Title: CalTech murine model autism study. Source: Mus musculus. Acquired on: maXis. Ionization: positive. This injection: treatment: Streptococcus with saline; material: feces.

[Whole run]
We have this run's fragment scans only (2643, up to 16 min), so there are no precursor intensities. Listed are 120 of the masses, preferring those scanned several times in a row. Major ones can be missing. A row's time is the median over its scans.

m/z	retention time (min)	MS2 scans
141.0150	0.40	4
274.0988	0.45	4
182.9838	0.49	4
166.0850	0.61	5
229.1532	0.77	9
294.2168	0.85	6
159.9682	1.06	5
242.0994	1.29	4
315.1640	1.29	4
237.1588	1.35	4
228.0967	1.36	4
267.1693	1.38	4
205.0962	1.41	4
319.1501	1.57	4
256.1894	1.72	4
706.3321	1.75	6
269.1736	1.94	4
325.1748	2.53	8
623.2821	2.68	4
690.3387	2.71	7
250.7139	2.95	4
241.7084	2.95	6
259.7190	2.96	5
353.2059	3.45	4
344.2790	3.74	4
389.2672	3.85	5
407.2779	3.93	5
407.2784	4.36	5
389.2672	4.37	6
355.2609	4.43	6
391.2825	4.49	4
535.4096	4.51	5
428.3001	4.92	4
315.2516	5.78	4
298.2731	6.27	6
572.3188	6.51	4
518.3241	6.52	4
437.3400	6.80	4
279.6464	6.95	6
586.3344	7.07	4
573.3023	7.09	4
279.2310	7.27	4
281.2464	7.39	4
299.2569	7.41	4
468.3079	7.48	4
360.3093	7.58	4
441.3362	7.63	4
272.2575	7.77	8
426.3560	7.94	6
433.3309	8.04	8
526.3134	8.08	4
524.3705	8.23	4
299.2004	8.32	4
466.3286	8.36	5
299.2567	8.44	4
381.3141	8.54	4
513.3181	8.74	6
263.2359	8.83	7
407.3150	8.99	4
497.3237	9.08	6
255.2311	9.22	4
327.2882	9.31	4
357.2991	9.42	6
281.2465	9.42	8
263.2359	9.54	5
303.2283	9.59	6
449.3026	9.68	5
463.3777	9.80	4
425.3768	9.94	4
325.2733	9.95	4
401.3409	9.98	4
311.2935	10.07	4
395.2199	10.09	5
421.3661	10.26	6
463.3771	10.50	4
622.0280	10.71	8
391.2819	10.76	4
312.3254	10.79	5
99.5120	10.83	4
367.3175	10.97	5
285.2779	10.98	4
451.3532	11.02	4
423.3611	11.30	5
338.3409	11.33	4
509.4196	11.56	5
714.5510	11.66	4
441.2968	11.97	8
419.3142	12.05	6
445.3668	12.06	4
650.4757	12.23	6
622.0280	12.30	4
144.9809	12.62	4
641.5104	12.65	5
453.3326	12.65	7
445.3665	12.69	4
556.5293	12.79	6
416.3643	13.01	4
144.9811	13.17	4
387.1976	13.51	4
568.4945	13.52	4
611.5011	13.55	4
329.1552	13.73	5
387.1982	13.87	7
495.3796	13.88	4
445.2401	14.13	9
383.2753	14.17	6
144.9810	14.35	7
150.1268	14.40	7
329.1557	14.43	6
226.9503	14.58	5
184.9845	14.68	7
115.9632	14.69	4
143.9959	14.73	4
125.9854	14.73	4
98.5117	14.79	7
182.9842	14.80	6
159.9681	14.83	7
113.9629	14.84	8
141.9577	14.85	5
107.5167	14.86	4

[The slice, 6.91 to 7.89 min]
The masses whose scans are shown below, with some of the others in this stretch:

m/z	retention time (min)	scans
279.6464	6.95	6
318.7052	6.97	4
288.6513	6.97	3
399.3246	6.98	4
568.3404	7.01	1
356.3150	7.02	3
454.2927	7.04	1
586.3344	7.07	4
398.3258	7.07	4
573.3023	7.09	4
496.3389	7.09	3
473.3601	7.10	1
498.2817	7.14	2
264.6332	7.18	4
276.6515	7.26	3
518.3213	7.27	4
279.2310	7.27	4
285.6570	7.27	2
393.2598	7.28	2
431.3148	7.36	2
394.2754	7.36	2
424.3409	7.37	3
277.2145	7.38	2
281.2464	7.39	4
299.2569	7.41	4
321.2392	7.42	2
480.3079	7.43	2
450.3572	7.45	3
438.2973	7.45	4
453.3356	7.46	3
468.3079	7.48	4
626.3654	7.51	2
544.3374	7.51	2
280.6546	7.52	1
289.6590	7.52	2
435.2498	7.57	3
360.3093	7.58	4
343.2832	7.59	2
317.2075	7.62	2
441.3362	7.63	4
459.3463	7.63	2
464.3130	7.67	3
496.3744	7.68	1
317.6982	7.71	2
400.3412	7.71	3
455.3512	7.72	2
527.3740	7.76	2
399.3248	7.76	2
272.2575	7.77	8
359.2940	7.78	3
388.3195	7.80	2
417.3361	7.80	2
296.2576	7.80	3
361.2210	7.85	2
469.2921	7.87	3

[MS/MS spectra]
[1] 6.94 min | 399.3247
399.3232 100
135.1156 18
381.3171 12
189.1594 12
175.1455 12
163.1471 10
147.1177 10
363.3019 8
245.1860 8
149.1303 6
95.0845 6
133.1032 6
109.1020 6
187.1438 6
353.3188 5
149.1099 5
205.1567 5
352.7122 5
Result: The ion is C27H43O2+.

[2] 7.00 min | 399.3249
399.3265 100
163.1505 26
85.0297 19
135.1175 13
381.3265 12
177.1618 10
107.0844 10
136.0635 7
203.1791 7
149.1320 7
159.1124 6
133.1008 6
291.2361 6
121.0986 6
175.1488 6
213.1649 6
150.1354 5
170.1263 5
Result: The ion is C27H43O2+.

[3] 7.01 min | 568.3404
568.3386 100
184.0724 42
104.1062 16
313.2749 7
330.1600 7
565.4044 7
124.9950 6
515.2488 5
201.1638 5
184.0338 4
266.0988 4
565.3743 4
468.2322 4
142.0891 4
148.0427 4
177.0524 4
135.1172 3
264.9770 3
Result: Fragments are those of a lysophosphatidylcholine. Mass fits LPC 22:6, C30H50NO7P, as [M+H]+. Double-bond position and branching are not determined.
Assigned peaks:
  568.3386 C30H51NO7P+ precursor
  313.2749 C22H35N+•
  201.1638 C15H21+
  184.0724 C5H15NO4P+
  104.1062 C5H14NO+

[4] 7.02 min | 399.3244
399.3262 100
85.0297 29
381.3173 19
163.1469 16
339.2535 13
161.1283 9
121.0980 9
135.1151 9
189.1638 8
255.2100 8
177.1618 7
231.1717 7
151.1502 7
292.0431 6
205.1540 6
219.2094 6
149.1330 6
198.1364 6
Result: Best ion formula, uncertain: C27H43O2+.

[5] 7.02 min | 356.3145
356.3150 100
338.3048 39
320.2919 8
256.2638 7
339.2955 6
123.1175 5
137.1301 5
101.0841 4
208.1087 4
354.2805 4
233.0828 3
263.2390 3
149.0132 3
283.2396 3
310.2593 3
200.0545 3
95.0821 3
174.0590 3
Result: The ion is C21H42NO3+. Estimated probability 0.99.
Assigned peaks:
  356.3150 C21H42NO3+ precursor
  338.3048 C21H40NO2+ (loss of H2O)
  320.2919 C21H38NO+ (loss of 2 H2O)

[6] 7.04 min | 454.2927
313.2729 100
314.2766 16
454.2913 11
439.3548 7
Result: lysophosphatidylethanolamine; LPE 16:0; C21H44NO7P; [M+H]+.
Assigned peaks:
  454.2913 C21H45NO7P+ precursor
  313.2729 C19H37O3+ (loss of C2H8NO4P)

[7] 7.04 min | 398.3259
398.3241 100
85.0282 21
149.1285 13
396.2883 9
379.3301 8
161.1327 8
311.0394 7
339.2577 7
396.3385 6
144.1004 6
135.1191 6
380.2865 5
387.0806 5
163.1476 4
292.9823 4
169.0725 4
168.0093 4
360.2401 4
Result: Best ion formula, uncertain: C23H44NO4+.

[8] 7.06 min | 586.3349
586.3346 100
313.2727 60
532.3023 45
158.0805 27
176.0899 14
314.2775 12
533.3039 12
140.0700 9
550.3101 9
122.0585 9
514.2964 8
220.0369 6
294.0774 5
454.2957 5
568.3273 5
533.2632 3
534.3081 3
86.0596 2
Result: Ion C26H53NO11P+, likely [M+H]+ of C26H52NO11P; structure open. Estimated probability 0.79. Likely class: Glycerophospholipids.
Assigned peaks:
  586.3346 C26H53NO11P+ precursor
  550.3101 C26H49NO9P+ (loss of 2 H2O)
  532.3023 C26H47NO8P+ (loss of 3 H2O)
  313.2727 C19H37O3+
  176.0899 C7H14NO4+
  158.0805 C7H12NO3+
  140.0700 C7H10NO2+
  122.0585 C7H8NO+
  86.0596 C4H8NO+

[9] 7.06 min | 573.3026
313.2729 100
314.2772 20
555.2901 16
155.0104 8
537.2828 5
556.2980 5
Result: Likely the lipid LPI 16:0 (C25H49O12P, [M+H]+). Estimated probability 0.76.
Assigned peaks:
  555.2901 C25H48O11P+ (loss of H2O)
  537.2828 C25H46O10P+ (loss of 2 H2O)
  313.2729 C19H37O3+
  155.0104 C3H8O5P+

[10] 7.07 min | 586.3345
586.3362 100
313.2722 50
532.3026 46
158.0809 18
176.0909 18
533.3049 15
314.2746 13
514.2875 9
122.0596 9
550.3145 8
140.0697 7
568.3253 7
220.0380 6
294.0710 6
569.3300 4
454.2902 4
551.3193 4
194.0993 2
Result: Ion C26H53NO11P+, likely [M+H]+ of C26H52NO11P; structure open. Estimated probability 0.79. Likely class: Glycerophospholipids.
Assigned peaks:
  586.3362 C26H53NO11P+ precursor
  550.3145 C26H49NO9P+ (loss of 2 H2O)
  532.3026 C26H47NO8P+ (loss of 3 H2O)
  454.2902 C21H45NO7P+ (loss of C5H8O4)
  313.2722 C19H37O3+
  294.0710 C10H17NO7P+
  176.0909 C7H14NO4+
  158.0809 C7H12NO3+
  140.0697 C7H10NO2+
  122.0596 C7H8NO+

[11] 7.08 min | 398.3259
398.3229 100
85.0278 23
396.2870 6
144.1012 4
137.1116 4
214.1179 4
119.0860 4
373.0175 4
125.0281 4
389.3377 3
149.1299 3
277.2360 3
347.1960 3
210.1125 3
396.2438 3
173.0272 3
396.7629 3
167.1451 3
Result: The ion is C23H44NO4+.

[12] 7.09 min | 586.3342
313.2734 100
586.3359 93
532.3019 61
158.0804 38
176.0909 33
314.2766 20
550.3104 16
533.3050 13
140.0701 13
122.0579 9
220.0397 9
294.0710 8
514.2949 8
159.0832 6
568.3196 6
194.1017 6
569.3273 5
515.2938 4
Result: Ion C26H53NO11P+, likely [M+H]+ of C26H52NO11P; structure open. Estimated probability 0.79.
Assigned peaks:
  586.3359 C26H53NO11P+ precursor
  568.3196 C26H51NO10P+ (loss of H2O)
  550.3104 C26H49NO9P+ (loss of 2 H2O)
  532.3019 C26H47NO8P+ (loss of 3 H2O)
  515.2938 C23H48O10P+ (loss of C3H5NO)
  313.2734 C19H37O3+
  294.0710 C10H17NO7P+
  194.1017 C7H16NO5+
  176.0909 C7H14NO4+
  158.0804 C7H12NO3+
  140.0701 C7H10NO2+

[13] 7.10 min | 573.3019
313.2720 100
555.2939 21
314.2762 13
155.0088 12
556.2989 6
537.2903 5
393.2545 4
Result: Likely the lipid LPI 16:0 (C25H49O12P, [M+H]+). Estimated probability 0.76.
Assigned peaks:
  393.2545 C23H38O3P+
  313.2720 C19H37O3+
  155.0088 C3H8O5P+

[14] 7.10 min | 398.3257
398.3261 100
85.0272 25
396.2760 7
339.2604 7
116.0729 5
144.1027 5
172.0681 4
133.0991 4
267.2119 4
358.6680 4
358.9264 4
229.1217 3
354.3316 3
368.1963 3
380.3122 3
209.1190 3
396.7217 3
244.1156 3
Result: Best ion formula, uncertain: C23H44NO4+.

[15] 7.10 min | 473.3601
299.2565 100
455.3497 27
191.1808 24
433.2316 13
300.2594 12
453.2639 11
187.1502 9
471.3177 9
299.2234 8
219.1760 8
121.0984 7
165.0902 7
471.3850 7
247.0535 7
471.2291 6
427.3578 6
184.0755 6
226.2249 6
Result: The ion is C30H49O4+. Estimated probability 0.99.
Assigned peaks:
  455.3497 C30H47O3+ (loss of H2O)
  299.2565 C18H35O3+ (loss of C12H14O)
  165.0902 C10H13O2+
Structure candidates for C30H48O4 [M+H]+, most likely first:
  Echinocystic acid, CC1(C)CCC2(C(=O)O)C(O)CC3(C)C(=CCC4C5(C)CCC(O)C(C)(C)C5CCC43C)C2C1: 21%
  Triptotriterpenic acid A, CC1(C(=O)O)CC(O)C2(C)CCC3(C)C(=CCC4C5(C)CCC(O)C(C)(C)C5CCC43C)C2C1: 8%
  Pomolic acid, CC1CCC2(C(=O)O)CCC3(C)C(=CCC4C5(C)CCC(O)C(C)(C)C5CCC43C)C2C1(C)O: 7%
  CC1(C(=O)O)CCC2(C)CCC3(C)C(=CC(O)C4C5(C)CCC(O)C(C)(C)C5CCC43C)C2C1: 7%
  Corosolic acid, CC1CCC2(C(=O)O)CCC3(C)C(=CCC4C5(C)CC(O)C(O)C(C)(C)C5CCC43C)C2C1C: 5%
  other: 52%

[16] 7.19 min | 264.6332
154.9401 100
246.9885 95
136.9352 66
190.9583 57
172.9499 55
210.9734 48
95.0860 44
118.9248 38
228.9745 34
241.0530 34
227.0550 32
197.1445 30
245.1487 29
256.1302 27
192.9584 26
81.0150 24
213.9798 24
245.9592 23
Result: Reads as inorganic or metal-containing ion. This scan alone may not settle the call. Estimated probability 0.72.

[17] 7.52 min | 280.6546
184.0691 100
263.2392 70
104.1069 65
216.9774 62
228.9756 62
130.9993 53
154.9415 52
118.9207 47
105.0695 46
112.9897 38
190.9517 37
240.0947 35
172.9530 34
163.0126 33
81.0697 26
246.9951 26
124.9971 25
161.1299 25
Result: Reads as inorganic or metal-containing ion. This scan alone may not settle the call. Estimated probability 0.74.

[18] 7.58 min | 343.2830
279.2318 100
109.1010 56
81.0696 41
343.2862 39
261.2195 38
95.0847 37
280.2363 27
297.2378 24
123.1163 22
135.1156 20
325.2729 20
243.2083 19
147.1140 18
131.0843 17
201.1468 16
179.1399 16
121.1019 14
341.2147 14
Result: The ion is C20H39O4+. Estimated probability 1.00.
Assigned peaks:
  343.2862 C20H39O4+ precursor
  325.2729 C20H37O3+ (loss of H2O)
  279.2318 C18H31O2+
  261.2195 C18H29O+
  243.2083 C18H27+
  201.1468 C11H21O3+ (loss of C9H18O)
  135.1156 C10H15+
  131.0843 C10H11+
  123.1163 C9H15+
  109.1010 C8H13+
  95.0847 C7H11+
  81.0696 C6H9+

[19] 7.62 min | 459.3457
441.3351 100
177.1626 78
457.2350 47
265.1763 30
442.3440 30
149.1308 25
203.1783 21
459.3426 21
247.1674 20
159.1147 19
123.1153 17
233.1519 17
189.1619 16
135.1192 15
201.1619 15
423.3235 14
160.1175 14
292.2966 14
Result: Ion C29H47O4+, likely [M+H]+ of C29H46O4; structure open. Estimated probability 0.91.
Assigned peaks:
  459.3426 C29H47O4+ precursor
  442.3440 C29H46O3+•
  441.3351 C29H45O3+ (loss of H2O)
  423.3235 C29H43O2+ (loss of 2 H2O)
  247.1674 C16H23O2+
  233.1519 C15H21O2+
  203.1783 C15H23+
  201.1619 C15H21+
  189.1619 C14H21+
  177.1626 C13H21+
  149.1308 C11H17+
  123.1153 C9H15+

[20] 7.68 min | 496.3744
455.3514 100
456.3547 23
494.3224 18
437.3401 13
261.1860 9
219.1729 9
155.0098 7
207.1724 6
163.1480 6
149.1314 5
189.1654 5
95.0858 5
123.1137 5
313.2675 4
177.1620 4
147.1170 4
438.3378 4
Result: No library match. Formula: undetermined. Small ions: 163.1480 C12H19+, 149.1314 C11H17+, 95.0858 C7H11+.

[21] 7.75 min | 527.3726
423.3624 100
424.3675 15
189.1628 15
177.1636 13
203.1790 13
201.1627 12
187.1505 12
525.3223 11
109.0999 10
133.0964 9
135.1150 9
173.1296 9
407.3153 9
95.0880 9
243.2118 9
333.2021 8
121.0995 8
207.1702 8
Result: Best ion formula, uncertain: C33H51O5+. Estimated probability 0.87.
Assigned peaks:
  423.3624 C30H47O+ (loss of C3H4O4)
  407.3153 C25H43O4+ (loss of C8H8O)
  203.1790 C15H23+
  201.1627 C15H21+
  189.1628 C14H21+
  177.1636 C13H21+
  109.0999 C8H13+
Structure candidates for C33H50O5 [M+H]+, most likely first:
  CC1(C)CCC2(COC(=O)CC(=O)O)CCC3(C)C(=CCC4C5(C)CCC(=O)C(C)(C)C5CCC43C)C2C1: 14%
  other: 86%

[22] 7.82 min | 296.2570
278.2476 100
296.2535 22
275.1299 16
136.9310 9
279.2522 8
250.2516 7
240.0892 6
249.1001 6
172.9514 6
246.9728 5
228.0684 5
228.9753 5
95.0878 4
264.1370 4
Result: The ion is C18H34NO2+. Estimated probability 1.00.
Assigned peaks:
  296.2535 C18H34NO2+ precursor
  278.2476 C18H32NO+ (loss of H2O)
  250.2516 C17H32N+ (loss of CH2O2)

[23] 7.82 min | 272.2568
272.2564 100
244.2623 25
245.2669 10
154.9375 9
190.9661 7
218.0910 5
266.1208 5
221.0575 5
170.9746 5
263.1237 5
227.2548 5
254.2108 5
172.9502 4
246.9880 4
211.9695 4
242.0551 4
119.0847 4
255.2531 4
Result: Best ion formula, uncertain: C16H34NO2+.

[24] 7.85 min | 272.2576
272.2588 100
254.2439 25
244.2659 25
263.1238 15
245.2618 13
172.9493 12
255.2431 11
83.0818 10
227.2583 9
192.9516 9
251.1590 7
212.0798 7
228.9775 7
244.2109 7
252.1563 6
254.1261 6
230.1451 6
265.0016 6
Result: The ion is C16H34NO2+.

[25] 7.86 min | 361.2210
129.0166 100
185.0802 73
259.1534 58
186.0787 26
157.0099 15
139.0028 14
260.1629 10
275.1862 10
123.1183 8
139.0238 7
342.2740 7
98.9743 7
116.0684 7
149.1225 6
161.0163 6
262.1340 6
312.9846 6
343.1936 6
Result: The ion is C18H33O7+. Estimated probability 1.00.
Assigned peaks:
  259.1534 C13H23O5+ (loss of C5H10O2)
  185.0802 C9H13O4+ (loss of C9H20O3)
  139.0238 C3H7O6+

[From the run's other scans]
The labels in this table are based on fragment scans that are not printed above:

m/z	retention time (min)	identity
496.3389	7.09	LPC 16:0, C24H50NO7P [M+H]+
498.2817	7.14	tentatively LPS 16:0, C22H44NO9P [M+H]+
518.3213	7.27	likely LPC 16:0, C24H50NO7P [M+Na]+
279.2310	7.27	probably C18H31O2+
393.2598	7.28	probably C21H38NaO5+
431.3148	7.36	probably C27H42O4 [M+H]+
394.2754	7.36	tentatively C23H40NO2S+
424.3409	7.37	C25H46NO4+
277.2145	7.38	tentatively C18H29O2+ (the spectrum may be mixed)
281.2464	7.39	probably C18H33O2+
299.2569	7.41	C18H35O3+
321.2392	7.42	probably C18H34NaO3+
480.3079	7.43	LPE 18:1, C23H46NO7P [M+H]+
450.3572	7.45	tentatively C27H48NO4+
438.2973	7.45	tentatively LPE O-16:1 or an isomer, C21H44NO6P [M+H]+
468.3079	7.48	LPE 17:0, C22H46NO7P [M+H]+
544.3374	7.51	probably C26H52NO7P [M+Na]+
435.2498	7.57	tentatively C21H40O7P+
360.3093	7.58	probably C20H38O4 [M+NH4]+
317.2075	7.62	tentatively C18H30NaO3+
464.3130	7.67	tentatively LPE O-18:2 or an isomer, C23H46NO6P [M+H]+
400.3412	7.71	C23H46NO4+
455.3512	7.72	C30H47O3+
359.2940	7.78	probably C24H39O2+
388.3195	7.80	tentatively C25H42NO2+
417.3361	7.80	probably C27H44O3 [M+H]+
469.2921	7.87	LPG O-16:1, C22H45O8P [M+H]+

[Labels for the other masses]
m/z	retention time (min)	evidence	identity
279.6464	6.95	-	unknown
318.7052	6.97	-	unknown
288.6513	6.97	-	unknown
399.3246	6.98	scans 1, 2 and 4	probably C27H43O2+
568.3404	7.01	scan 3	LPC 22:6, C30H50NO7P [M+H]+
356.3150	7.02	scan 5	C21H42NO3+
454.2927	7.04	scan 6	LPE 16:0, C21H44NO7P [M+H]+
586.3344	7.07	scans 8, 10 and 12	probably C26H52NO11P [M+H]+
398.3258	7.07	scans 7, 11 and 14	tentatively C23H44NO4+
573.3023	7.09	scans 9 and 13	likely LPI 16:0, C25H49O12P [M+H]+
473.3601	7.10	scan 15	C30H49O4+
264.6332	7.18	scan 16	probably an inorganic or metal-containing ion
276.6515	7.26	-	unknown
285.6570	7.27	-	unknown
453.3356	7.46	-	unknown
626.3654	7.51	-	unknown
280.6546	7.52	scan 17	probably an inorganic or metal-containing ion
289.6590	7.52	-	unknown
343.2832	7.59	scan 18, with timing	probably [M+H]+ of the molecule that gives 360.3093 (C20H38O4)
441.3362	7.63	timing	probably [M+H-H2O]+ of the molecule that gives 459.3463 (C29H46O4)
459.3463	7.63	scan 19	probably C29H46O4 [M+H]+
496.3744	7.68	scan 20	unknown
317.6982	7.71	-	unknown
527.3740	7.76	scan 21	tentatively C33H51O5+
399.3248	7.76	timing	probably [M+H-H2O]+ of the molecule that gives 417.3361 (C27H44O3)
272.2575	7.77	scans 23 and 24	tentatively C16H34NO2+
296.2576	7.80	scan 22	C18H34NO2+
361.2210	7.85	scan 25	C18H33O7+

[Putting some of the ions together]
- At 7.58 min, 2 masses probably come from one molecule, C20H38O4: 360.3093 [M+NH4]+ and 343.2832 [M+H]+.
- At 7.63 min, 2 masses probably come from one molecule, C29H46O4: 459.3463 [M+H]+ and 441.3362 [M+H-H2O]+.
- At 7.80 min, 2 masses probably come from one molecule, C27H44O3: 417.3361 [M+H]+ and 399.3248 [M+H-H2O]+.